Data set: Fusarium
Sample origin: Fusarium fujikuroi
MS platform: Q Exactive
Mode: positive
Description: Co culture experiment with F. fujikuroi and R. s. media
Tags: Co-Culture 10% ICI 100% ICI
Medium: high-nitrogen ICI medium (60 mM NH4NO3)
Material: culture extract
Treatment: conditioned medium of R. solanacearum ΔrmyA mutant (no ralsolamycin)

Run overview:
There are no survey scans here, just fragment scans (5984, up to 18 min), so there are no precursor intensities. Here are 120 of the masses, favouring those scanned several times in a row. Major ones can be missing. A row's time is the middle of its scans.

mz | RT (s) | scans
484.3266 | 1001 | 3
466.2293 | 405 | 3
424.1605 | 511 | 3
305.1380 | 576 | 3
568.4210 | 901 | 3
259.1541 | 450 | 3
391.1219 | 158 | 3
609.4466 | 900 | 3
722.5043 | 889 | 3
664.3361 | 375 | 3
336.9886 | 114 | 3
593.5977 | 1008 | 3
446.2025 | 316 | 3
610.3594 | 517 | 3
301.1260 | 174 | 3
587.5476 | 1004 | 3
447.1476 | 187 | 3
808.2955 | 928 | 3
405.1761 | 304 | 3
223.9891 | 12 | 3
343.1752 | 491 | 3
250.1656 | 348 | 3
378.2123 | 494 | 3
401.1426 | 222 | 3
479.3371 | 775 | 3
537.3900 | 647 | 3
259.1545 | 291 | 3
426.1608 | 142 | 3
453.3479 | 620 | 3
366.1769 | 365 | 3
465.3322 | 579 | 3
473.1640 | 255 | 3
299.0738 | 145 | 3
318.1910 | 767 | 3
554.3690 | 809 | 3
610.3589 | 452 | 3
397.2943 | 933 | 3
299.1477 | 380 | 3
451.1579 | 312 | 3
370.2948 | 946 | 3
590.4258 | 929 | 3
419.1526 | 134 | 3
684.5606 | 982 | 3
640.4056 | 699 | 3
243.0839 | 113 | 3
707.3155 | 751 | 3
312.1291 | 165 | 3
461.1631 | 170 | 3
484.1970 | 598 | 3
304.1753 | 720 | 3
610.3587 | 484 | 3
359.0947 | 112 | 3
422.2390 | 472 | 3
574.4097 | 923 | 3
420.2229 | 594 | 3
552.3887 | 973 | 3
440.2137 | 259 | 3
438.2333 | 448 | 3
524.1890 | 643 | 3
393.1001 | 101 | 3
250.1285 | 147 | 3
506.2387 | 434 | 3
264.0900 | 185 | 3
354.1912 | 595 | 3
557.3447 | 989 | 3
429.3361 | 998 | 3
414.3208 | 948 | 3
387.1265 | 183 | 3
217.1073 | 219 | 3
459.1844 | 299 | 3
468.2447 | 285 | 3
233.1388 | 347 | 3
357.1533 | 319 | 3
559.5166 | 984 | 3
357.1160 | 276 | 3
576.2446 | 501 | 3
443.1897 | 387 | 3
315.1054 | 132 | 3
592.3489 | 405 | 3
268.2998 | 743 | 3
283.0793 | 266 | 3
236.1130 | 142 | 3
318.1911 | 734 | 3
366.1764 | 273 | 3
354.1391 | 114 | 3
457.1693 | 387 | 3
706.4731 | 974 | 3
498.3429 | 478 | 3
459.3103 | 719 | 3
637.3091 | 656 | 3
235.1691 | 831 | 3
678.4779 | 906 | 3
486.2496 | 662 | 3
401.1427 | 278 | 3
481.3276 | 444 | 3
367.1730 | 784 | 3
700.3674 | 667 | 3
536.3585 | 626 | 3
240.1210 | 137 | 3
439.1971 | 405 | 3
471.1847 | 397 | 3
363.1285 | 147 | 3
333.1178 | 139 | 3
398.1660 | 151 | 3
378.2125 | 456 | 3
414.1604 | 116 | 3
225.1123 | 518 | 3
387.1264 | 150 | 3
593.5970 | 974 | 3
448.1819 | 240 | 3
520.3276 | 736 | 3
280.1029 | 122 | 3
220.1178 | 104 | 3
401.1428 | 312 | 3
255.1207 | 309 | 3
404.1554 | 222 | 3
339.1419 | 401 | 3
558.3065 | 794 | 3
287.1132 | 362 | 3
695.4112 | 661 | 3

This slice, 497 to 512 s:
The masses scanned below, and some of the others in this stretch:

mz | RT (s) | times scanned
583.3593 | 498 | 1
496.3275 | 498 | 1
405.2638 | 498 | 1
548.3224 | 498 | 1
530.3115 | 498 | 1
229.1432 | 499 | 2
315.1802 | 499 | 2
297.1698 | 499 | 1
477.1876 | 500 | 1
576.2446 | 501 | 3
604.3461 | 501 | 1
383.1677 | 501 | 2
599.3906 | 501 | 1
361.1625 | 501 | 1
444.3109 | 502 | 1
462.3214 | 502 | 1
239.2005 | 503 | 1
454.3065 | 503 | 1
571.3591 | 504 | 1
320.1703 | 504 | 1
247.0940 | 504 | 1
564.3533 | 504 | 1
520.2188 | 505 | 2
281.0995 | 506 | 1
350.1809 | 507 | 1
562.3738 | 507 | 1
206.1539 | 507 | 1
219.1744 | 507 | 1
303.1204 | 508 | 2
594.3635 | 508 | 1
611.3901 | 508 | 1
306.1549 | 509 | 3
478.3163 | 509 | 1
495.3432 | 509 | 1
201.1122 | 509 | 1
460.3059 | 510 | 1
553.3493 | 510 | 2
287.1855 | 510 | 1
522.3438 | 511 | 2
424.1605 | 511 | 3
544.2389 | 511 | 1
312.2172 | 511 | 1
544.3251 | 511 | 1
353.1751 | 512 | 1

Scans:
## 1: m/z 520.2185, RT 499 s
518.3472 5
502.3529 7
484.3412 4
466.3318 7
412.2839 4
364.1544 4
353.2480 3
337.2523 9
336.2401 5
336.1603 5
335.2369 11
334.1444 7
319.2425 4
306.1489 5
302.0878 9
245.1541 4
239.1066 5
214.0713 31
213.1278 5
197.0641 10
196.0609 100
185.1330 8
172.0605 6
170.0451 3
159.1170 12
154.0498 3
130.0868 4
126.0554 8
By mass alone: 159.1170 C12H15+. Tentative formulas, best first: C26H34NO10+ 0.25.

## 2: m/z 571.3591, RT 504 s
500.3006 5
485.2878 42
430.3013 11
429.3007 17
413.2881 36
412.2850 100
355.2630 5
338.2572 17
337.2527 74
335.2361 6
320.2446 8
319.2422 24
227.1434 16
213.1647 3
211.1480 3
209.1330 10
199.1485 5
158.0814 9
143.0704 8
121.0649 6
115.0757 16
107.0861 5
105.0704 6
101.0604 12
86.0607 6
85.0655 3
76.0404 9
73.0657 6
Tentative composition C29H51N2O9+.
Annotated peaks:
- m/z 500.3006 C29H42NO6+
- m/z 485.2878 C24H41N2O8+ loss of C5H10O
- m/z 429.3007 C27H41O4+
- m/z 412.2850 C26H38NO3+
- m/z 335.2361 C19H31N2O3+
- m/z 227.1434 C16H19O+
- m/z 209.1330 C16H17+
- m/z 199.1485 C15H19+
- m/z 158.0814 C7H12NO3+
- m/z 121.0649 C8H9O+
- m/z 115.0757 C6H11O2+
- m/z 107.0861 C8H11+
- m/z 105.0704 C8H9+
- m/z 101.0604 C5H9O2+
- m/z 86.0607 C4H8NO+
- m/z 76.0404 C2H6NO2+
- m/z 73.0657 C4H9O+

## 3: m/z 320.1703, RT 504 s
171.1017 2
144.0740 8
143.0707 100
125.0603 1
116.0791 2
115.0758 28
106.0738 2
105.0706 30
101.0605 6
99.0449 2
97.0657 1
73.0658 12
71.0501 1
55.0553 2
Ion C14H26NO7+, likely [M+NH4]+ of C14H22O7; structure open.
Annotated peaks:
- m/z 115.0758 C6H11O2+
- m/z 105.0706 C8H9+
- m/z 101.0605 C5H9O2+
- m/z 73.0658 C4H9O+

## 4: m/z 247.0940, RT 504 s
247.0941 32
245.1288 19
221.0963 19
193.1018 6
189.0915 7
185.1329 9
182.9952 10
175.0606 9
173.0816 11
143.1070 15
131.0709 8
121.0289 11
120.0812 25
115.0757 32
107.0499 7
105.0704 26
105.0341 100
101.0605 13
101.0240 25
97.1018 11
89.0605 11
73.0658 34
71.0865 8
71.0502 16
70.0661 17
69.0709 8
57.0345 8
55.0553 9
By mass alone: 107.0499 C7H7O+, 105.0704 C8H9+, 101.0605 C5H9O2+, 101.0240 C4H5O3+, 97.1018 C7H13+, 89.0605 C4H9O2+, 73.0658 C4H9O+, 71.0865 C5H11+, 71.0502 C4H7O+, 70.0661 C4H8N+, 69.0709 C5H9+, 57.0345 C3H5O+, 55.0553 C4H7+.

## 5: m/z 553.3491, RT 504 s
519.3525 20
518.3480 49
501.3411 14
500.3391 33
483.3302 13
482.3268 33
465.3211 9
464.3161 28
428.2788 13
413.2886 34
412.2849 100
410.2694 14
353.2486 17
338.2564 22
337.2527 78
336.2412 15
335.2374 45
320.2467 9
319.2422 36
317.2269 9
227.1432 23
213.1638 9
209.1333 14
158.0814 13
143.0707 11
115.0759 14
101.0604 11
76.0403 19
Tentative composition C29H49N2O8+. Another ion of the same compound would help confirm this.
Annotated peaks:
- m/z 500.3391 C27H48O8+•
- m/z 482.3268 C27H46O7+•
- m/z 464.3161 C27H44O6+•
- m/z 412.2849 C26H38NO3+
- m/z 410.2694 C26H36NO3+
- m/z 227.1432 C16H19O+
- m/z 213.1638 C16H21+
- m/z 209.1333 C16H17+
- m/z 158.0814 C7H12NO3+
- m/z 115.0759 C6H11O2+
- m/z 101.0604 C5H9O2+
- m/z 76.0403 C2H6NO2+

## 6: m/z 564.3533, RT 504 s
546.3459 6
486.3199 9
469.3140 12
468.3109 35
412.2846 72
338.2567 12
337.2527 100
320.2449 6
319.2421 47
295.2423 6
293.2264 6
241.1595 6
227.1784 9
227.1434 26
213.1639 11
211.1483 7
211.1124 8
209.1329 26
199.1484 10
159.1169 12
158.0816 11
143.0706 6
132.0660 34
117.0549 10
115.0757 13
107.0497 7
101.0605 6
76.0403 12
Tentative composition C31H50NO8+.
Annotated peaks:
- m/z 546.3459 C31H48NO7+ loss of H2O
- m/z 468.3109 C29H42NO4+
- m/z 412.2846 C26H38NO3+ loss of C5H12O5
- m/z 337.2527 C24H33O+
- m/z 295.2423 C22H31+
- m/z 293.2264 C22H29+
- m/z 241.1595 C17H21O+
- m/z 227.1434 C16H19O+
- m/z 213.1639 C16H21+
- m/z 211.1483 C16H19+
- m/z 211.1124 C15H15O+
- m/z 209.1329 C16H17+
- m/z 199.1484 C15H19+
- m/z 159.1169 C12H15+
- m/z 158.0816 C7H12NO3+
- m/z 132.0660 C5H10NO3+
- m/z 117.0549 C5H9O3+
- m/z 115.0757 C6H11O2+
- m/z 107.0497 C7H7O+
- m/z 101.0605 C5H9O2+
- m/z 76.0403 C2H6NO2+

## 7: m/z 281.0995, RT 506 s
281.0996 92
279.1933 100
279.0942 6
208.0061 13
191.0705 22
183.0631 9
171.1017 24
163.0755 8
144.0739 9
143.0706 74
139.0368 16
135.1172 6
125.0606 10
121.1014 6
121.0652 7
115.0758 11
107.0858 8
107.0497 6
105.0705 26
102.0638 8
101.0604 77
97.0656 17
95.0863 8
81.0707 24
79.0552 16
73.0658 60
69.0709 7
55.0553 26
Tentative composition C12H18NaO6+. This spectrum alone may not be enough to confirm it.
Annotated peaks:
- m/z 281.0996 precursor
- m/z 191.0705 C11H11O3+
- m/z 183.0631 C7H12NaO4+ loss of C5H6O2
- m/z 171.1017 C9H15O3+ loss of C3H3NaO3
- m/z 163.0755 C10H11O2+
- m/z 139.0368 C5H8NaO3+ loss of C7H10O3
- m/z 135.1172 C10H15+ loss of C2H3NaO6
- m/z 125.0606 C7H9O2+ loss of C5H9NaO4
- m/z 121.1014 C9H13+ loss of C3H5NaO6
- m/z 121.0652 C8H9O+ loss of C4H9NaO5
- m/z 115.0758 C6H11O2+ loss of C6H7NaO4
- m/z 107.0858 C8H11+ loss of C4H7NaO6
- m/z 107.0497 C7H7O+ loss of C5H11NaO5
- m/z 105.0705 C8H9+ loss of C4H9NaO6
- m/z 101.0604 C5H9O2+ loss of C7H9NaO4
- m/z 97.0656 C6H9O+ loss of C6H9NaO5
- m/z 95.0863 C7H11+ loss of C5H7NaO6
- m/z 81.0707 C6H9+
- m/z 79.0552 C6H7+
- m/z 73.0658 C4H9O+
- m/z 69.0709 C5H9+
- m/z 55.0553 C4H7+

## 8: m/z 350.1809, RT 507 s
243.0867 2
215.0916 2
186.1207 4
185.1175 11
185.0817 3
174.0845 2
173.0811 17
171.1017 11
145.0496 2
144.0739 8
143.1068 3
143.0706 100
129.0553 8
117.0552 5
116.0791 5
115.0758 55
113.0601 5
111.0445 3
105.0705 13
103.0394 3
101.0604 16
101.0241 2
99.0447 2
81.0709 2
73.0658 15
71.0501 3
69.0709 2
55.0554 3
Ion C15H28NO8+, likely [M+NH4]+ of C15H24O8; structure open.
Annotated peaks:
- m/z 185.1175 C10H17O3+ loss of C5H11NO5
- m/z 173.0811 C8H13O4+ loss of C7H15NO4
- m/z 171.1017 C9H15O3+ loss of C6H13NO5
- m/z 129.0553 C6H9O3+
- m/z 117.0552 C5H9O3+
- m/z 115.0758 C6H11O2+
- m/z 113.0601 C6H9O2+
- m/z 105.0705 C8H9+
- m/z 101.0604 C5H9O2+
- m/z 73.0658 C4H9O+

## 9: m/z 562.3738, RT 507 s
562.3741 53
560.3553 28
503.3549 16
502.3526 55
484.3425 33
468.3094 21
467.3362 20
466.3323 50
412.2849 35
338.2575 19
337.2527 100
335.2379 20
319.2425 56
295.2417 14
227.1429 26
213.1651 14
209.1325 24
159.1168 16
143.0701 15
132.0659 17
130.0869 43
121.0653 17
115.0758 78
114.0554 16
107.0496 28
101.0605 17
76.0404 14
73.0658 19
Mass differences fit C2H4O2 to 502.3526. By mass alone: 159.1168 C12H15+, 132.0659 C5H10NO3+, 114.0554 C5H8NO2+, 101.0605 C5H9O2+, 76.0404 C2H6NO2+, 73.0658 C4H9O+.

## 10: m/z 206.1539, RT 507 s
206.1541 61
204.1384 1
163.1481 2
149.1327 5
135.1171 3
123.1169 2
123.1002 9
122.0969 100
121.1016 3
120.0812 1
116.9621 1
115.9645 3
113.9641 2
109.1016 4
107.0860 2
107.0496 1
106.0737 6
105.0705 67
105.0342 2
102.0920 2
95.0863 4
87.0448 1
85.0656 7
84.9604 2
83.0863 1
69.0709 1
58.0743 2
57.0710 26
Ion C13H20NO+, likely [M+H]+ of C13H19NO; structure open. Likely class: Fatty Acyls.
Structure candidates for C13H19NO [M+H]+, most likely first:
- N-(2-phenylethyl)pentanamide, CCCCC(=O)NCCc1ccccc1 19%
- 3-methyl-n-(2-phenylethyl)butanamide, CC(C)CC(=O)NCCc1ccccc1 19%
- 2-Methylbutyric acid 2-phenylethylamide, CCC(C)C(=O)NCCc1ccccc1 3%
- none of these 59%
Annotated peaks:
- m/z 206.1541 precursor
- m/z 149.1327 C11H17+ loss of C2H3NO
- m/z 122.0969 C8H12N+ loss of C5H8O
- m/z 105.0705 C8H9+ loss of C5H11NO
- m/z 85.0656 C5H9O+ loss of C8H11N
- m/z 57.0710 C4H9+ loss of C9H11NO

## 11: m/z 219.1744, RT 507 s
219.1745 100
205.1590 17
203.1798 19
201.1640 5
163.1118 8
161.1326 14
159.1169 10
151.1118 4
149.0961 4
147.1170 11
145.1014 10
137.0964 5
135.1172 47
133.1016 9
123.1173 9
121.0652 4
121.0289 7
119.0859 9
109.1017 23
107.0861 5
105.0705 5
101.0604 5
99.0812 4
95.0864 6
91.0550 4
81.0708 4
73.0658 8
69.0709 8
The ion is C15H23O+.
Annotated peaks:
- m/z 219.1745 precursor
- m/z 205.1590 C14H21O+ loss of CH2
- m/z 201.1640 C15H21+ loss of H2O
- m/z 163.1118 C11H15O+ loss of C4H8
- m/z 161.1326 C12H17+ loss of C3H6O
- m/z 159.1169 C12H15+ loss of C3H8O
- m/z 151.1118 C10H15O+ loss of C5H8
- m/z 149.0961 C10H13O+ loss of C5H10
- m/z 147.1170 C11H15+ loss of C4H8O
- m/z 145.1014 C11H13+ loss of C4H10O
- m/z 137.0964 C9H13O+ loss of C6H10
- m/z 135.1172 C10H15+ loss of C5H8O
- m/z 133.1016 C10H13+ loss of C5H10O
- m/z 123.1173 C9H15+ loss of C6H8O
- m/z 121.0652 C8H9O+ loss of C7H14
- m/z 119.0859 C9H11+ loss of C6H12O
- m/z 109.1017 C8H13+ loss of C7H10O
- m/z 107.0861 C8H11+ loss of C7H12O
- m/z 105.0705 C8H9+ loss of C7H14O
- m/z 99.0812 C6H11O+ loss of C9H12
- m/z 95.0864 C7H11+ loss of C8H12O
- m/z 91.0550 C7H7+ loss of C8H16O
- m/z 81.0708 C6H9+ loss of C9H14O
- m/z 73.0658 C4H9O+ loss of C11H14
- m/z 69.0709 C5H9+ loss of C10H14O

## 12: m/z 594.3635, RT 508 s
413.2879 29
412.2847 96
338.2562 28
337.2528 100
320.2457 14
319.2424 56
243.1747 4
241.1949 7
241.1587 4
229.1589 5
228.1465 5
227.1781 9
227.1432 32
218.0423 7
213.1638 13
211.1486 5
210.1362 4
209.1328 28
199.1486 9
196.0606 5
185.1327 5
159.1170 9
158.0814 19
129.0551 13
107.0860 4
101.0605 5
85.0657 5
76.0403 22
Ion C32H52NO9+, likely [M+H]+ of C32H51NO9; structure open.
Annotated peaks:
- m/z 412.2847 C26H38NO3+ loss of C6H14O6
- m/z 337.2528 C24H33O+
- m/z 319.2424 C24H31+
- m/z 243.1747 C17H23O+
- m/z 241.1949 C18H25+
- m/z 241.1587 C17H21O+
- m/z 229.1589 C16H21O+
- m/z 227.1432 C16H19O+
- m/z 213.1638 C16H21+
- m/z 211.1486 C16H19+
- m/z 209.1328 C16H17+
- m/z 199.1486 C15H19+
- m/z 196.0606 C9H10NO4+
- m/z 185.1327 C14H17+
- m/z 159.1170 C12H15+
- m/z 158.0814 C7H12NO3+
- m/z 129.0551 C6H9O3+
- m/z 107.0860 C8H11+
- m/z 101.0605 C5H9O2+
- m/z 85.0657 C5H9O+
- m/z 76.0403 C2H6NO2+

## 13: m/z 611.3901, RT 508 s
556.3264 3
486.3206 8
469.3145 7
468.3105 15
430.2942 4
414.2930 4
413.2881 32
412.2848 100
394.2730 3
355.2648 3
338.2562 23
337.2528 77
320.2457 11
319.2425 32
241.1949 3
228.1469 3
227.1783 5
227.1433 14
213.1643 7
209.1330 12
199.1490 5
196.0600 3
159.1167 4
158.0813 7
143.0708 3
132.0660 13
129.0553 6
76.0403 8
Comes out with scan 12, and together they fit one molecule, C32H51NO9, as [M+H]+ there and [M+NH4]+ here. That would make the ion C32H55N2O9+.
Annotated peaks:
- m/z 412.2848 C23H40O6+•
- m/z 319.2425 C24H31+
- m/z 227.1433 C16H19O+
- m/z 213.1643 C16H21+
- m/z 209.1330 C16H17+
- m/z 199.1490 C15H19+
- m/z 158.0813 C7H12NO3+
- m/z 132.0660 C5H10NO3+
- m/z 129.0553 C6H9O3+
- m/z 76.0403 C2H6NO2+

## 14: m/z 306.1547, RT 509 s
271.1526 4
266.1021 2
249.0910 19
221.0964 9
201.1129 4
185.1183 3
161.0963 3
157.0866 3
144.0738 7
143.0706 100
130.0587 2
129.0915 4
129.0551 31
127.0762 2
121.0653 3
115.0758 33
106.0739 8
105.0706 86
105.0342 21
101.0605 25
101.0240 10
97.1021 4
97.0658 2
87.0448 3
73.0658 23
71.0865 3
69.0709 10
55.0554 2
Tentative composition C13H24NO7+.
Annotated peaks:
- m/z 201.1129 C10H17O4+ loss of C3H7NO3
- m/z 129.0915 C7H13O2+ loss of C6H11NO5
- m/z 129.0551 C6H9O3+ loss of C7H15NO4
- m/z 115.0758 C6H11O2+ loss of C7H13NO5
- m/z 105.0706 C8H9+
- m/z 105.0342 C7H5O+
- m/z 101.0605 C5H9O2+
- m/z 101.0240 C4H5O3+
- m/z 97.1021 C7H13+
- m/z 73.0658 C4H9O+
- m/z 69.0709 C5H9+

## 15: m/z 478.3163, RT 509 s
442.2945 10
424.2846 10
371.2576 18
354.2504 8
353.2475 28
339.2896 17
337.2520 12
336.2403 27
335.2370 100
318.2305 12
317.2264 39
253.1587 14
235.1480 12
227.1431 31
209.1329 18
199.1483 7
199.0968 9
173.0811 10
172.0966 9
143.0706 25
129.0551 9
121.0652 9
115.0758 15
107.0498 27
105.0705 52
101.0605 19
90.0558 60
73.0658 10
Ion C27H44NO6+, likely [M+H]+ of C27H43NO6; structure open. Likely class: Steroids and steroid derivatives.
Annotated peaks:
- m/z 442.2945 C27H40NO4+ loss of 2 H2O
- m/z 424.2846 C27H38NO3+ loss of 3 H2O
- m/z 371.2576 C24H35O3+ loss of C3H9NO3
- m/z 353.2475 C24H33O2+
- m/z 339.2896 C21H39O3+ loss of C6H5NO3
- m/z 337.2520 C24H33O+
- m/z 335.2370 C24H31O+
- m/z 317.2264 C24H29+
- m/z 253.1587 C18H21O+
- m/z 235.1480 C18H19+
- m/z 227.1431 C16H19O+
- m/z 209.1329 C16H17+
- m/z 199.1483 C15H19+
- m/z 199.0968 C10H15O4+
- m/z 173.0811 C8H13O4+
- m/z 172.0966 C8H14NO3+
- m/z 129.0551 C6H9O3+
- m/z 121.0652 C8H9O+
- m/z 115.0758 C6H11O2+
- m/z 107.0498 C7H7O+
- m/z 105.0705 C8H9+
- m/z 101.0605 C5H9O2+
- m/z 90.0558 C3H8NO2+
- m/z 73.0658 C4H9O+

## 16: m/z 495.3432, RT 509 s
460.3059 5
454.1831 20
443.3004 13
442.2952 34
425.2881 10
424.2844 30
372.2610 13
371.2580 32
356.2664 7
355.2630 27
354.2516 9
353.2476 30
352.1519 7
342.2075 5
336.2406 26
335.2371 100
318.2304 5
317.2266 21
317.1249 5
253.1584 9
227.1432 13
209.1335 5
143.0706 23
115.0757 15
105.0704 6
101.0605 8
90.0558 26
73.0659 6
Comes out with scan 15, and the two masses fit one molecule, C27H43NO6, as [M+H]+ there and [M+NH4]+ here. The ion is then C27H47N2O6+.
Annotated peaks:
- m/z 460.3059 C27H42NO5+ loss of H2O + NH3
- m/z 442.2952 C27H40NO4+ loss of 2 H2O + NH3
- m/z 424.2844 C27H38NO3+
- m/z 355.2630 C24H35O2+
- m/z 353.2476 C24H33O2+
- m/z 335.2371 C24H31O+
- m/z 317.2266 C24H29+
- m/z 253.1584 C18H21O+
- m/z 227.1432 C16H19O+
- m/z 209.1335 C16H17+
- m/z 115.0757 C6H11O2+
- m/z 105.0704 C8H9+
- m/z 101.0605 C5H9O2+
- m/z 90.0558 C3H8NO2+
- m/z 73.0659 C4H9O+

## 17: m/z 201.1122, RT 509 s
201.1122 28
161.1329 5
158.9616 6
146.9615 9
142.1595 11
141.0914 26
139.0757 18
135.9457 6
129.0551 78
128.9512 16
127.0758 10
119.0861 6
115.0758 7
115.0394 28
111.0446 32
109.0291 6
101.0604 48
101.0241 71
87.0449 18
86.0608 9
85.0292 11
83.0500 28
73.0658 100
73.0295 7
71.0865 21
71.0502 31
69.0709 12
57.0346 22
The ion is C10H17O4+.
Annotated peaks:
- m/z 201.1122 precursor
- m/z 141.0914 C8H13O2+ loss of C2H4O2
- m/z 139.0757 C8H11O2+ loss of C2H6O2
- m/z 129.0551 C6H9O3+ loss of C4H8O
- m/z 127.0758 C7H11O2+ loss of C3H6O2
- m/z 119.0861 C9H11+
- m/z 115.0758 C6H11O2+ loss of C4H6O2
- m/z 115.0394 C5H7O3+ loss of C5H10O
- m/z 111.0446 C6H7O2+ loss of C4H10O2
- m/z 109.0291 C6H5O2+
- m/z 101.0604 C5H9O2+ loss of C5H8O2
- m/z 101.0241 C4H5O3+ loss of C6H12O
- m/z 87.0449 C4H7O2+ loss of C6H10O2
- m/z 85.0292 C4H5O2+ loss of C6H12O2
- m/z 83.0500 C5H7O+ loss of C5H10O3
- m/z 73.0658 C4H9O+ loss of C6H8O3
- m/z 73.0295 C3H5O2+ loss of C7H12O2
- m/z 71.0865 C5H11+ loss of C5H6O4
- m/z 71.0502 C4H7O+ loss of C6H10O3
- m/z 69.0709 C5H9+ loss of C5H8O4
- m/z 57.0346 C3H5O+ loss of C7H12O3

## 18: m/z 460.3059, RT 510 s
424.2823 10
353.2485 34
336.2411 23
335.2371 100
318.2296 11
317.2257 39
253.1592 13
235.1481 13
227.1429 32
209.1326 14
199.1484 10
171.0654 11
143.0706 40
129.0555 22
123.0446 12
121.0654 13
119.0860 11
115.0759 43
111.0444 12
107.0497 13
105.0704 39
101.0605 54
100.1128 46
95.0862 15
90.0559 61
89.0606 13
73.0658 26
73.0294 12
Elutes with scan 15, and together they fit one molecule, C27H43NO6, as [M+H]+ there and [M+H-H2O]+ here. That would make the ion C27H42NO5+.
Annotated peaks:
- m/z 353.2485 C24H33O2+ loss of C3H9NO3
- m/z 335.2371 C24H31O+
- m/z 317.2257 C24H29+
- m/z 253.1592 C18H21O+
- m/z 235.1481 C18H19+
- m/z 227.1429 C16H19O+
- m/z 209.1326 C16H17+
- m/z 199.1484 C15H19+
- m/z 171.0654 C8H11O4+
- m/z 129.0555 C6H9O3+
- m/z 123.0446 C7H7O2+
- m/z 121.0654 C8H9O+
- m/z 119.0860 C9H11+
- m/z 115.0759 C6H11O2+
- m/z 111.0444 C6H7O2+
- m/z 107.0497 C7H7O+
- m/z 105.0704 C8H9+
- m/z 101.0605 C5H9O2+
- m/z 100.1128 C6H14N+
- m/z 95.0862 C7H11+
- m/z 90.0559 C3H8NO2+
- m/z 73.0658 C4H9O+
- m/z 73.0294 C3H5O2+

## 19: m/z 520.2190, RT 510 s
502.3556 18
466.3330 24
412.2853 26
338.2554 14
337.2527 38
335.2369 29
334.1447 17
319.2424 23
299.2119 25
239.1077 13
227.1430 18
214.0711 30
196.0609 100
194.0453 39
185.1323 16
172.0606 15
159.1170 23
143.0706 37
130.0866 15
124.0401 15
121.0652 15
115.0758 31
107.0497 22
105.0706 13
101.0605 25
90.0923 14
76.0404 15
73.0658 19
By mass alone: 159.1170 C12H15+, 124.0401 C6H6NO2+, 105.0706 C8H9+, 101.0605 C5H9O2+, 90.0923 C4H12NO+, 76.0404 C2H6NO2+, 73.0658 C4H9O+. Tentative formulas, best first: C26H34NO10+ 0.29.

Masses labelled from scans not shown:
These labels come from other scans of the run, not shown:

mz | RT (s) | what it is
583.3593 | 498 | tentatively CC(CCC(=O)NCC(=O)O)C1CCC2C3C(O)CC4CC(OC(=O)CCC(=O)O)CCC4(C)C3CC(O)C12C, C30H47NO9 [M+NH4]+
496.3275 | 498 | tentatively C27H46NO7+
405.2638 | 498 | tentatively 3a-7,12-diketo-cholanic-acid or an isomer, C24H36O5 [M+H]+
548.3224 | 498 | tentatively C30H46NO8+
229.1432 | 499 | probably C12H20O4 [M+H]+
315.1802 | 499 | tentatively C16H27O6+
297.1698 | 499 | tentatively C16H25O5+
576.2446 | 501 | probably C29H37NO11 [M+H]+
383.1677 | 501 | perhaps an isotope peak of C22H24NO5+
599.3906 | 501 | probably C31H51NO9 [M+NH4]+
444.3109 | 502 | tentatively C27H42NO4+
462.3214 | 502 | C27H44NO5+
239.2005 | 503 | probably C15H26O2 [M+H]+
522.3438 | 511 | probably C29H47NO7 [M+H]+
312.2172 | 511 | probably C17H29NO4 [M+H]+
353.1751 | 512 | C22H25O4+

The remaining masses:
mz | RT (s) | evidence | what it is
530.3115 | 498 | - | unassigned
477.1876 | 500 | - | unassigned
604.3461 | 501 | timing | probably [M+Na]+ of the molecule that gives 599.3906 (C31H51NO9)
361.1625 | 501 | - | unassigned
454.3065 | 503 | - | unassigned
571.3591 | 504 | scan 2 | tentatively C29H51N2O9+
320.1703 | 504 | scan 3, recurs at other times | probably C14H22O7 [M+NH4]+ (perhaps background, or a peak's tail)
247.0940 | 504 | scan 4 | unassigned
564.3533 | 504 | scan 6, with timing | probably [M+H-H2O]+ of the molecule that gives 599.3906 (C31H51NO9)
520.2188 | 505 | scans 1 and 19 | unassigned
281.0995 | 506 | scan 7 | tentatively C12H18NaO6+
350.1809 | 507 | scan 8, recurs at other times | probably C15H24O8 [M+NH4]+ (perhaps background, or a peak's tail)
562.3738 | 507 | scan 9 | unassigned
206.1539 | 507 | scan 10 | probably C13H19NO [M+H]+
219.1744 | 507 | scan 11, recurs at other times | C15H23O+ (perhaps background, or a peak's tail)
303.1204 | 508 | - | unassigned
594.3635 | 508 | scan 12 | probably C32H51NO9 [M+H]+
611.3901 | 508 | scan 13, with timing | probably [M+NH4]+ of the molecule that gives 594.3635 (C32H51NO9)
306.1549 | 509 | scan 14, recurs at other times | tentatively C13H24NO7+ (perhaps background, or a peak's tail)
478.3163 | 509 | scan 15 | probably C27H43NO6 [M+H]+
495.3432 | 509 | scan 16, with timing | probably [M+NH4]+ of the molecule that gives 478.3163 (C27H43NO6)
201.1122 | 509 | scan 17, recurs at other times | C10H17O4+ (perhaps background, or a peak's tail)
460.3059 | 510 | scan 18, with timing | probably [M+H-H2O]+ of the molecule that gives 478.3163 (C27H43NO6)
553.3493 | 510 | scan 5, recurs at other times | tentatively C29H49N2O8+ (perhaps background, or a peak's tail)
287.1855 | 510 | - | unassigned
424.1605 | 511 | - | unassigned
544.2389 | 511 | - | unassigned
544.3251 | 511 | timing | probably [M+Na]+ of the molecule that gives 522.3438 (C29H47NO7)

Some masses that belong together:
- At 501 s, 3 masses probably come from one molecule, C31H51NO9: 599.3906 [M+NH4]+, 604.3461 [M+Na]+ and 564.3533 [M+H-H2O]+.
- At 508 s, 2 masses probably come from one molecule, C32H51NO9: 594.3635 [M+H]+ and 611.3901 [M+NH4]+.
- At 509 s, 3 masses probably come from one molecule, C27H43NO6: 478.3163 [M+H]+, 495.3432 [M+NH4]+ and 460.3059 [M+H-H2O]+.
- At 511 s, 2 masses probably come from one molecule, C29H47NO7: 522.3438 [M+H]+ and 544.3251 [M+Na]+.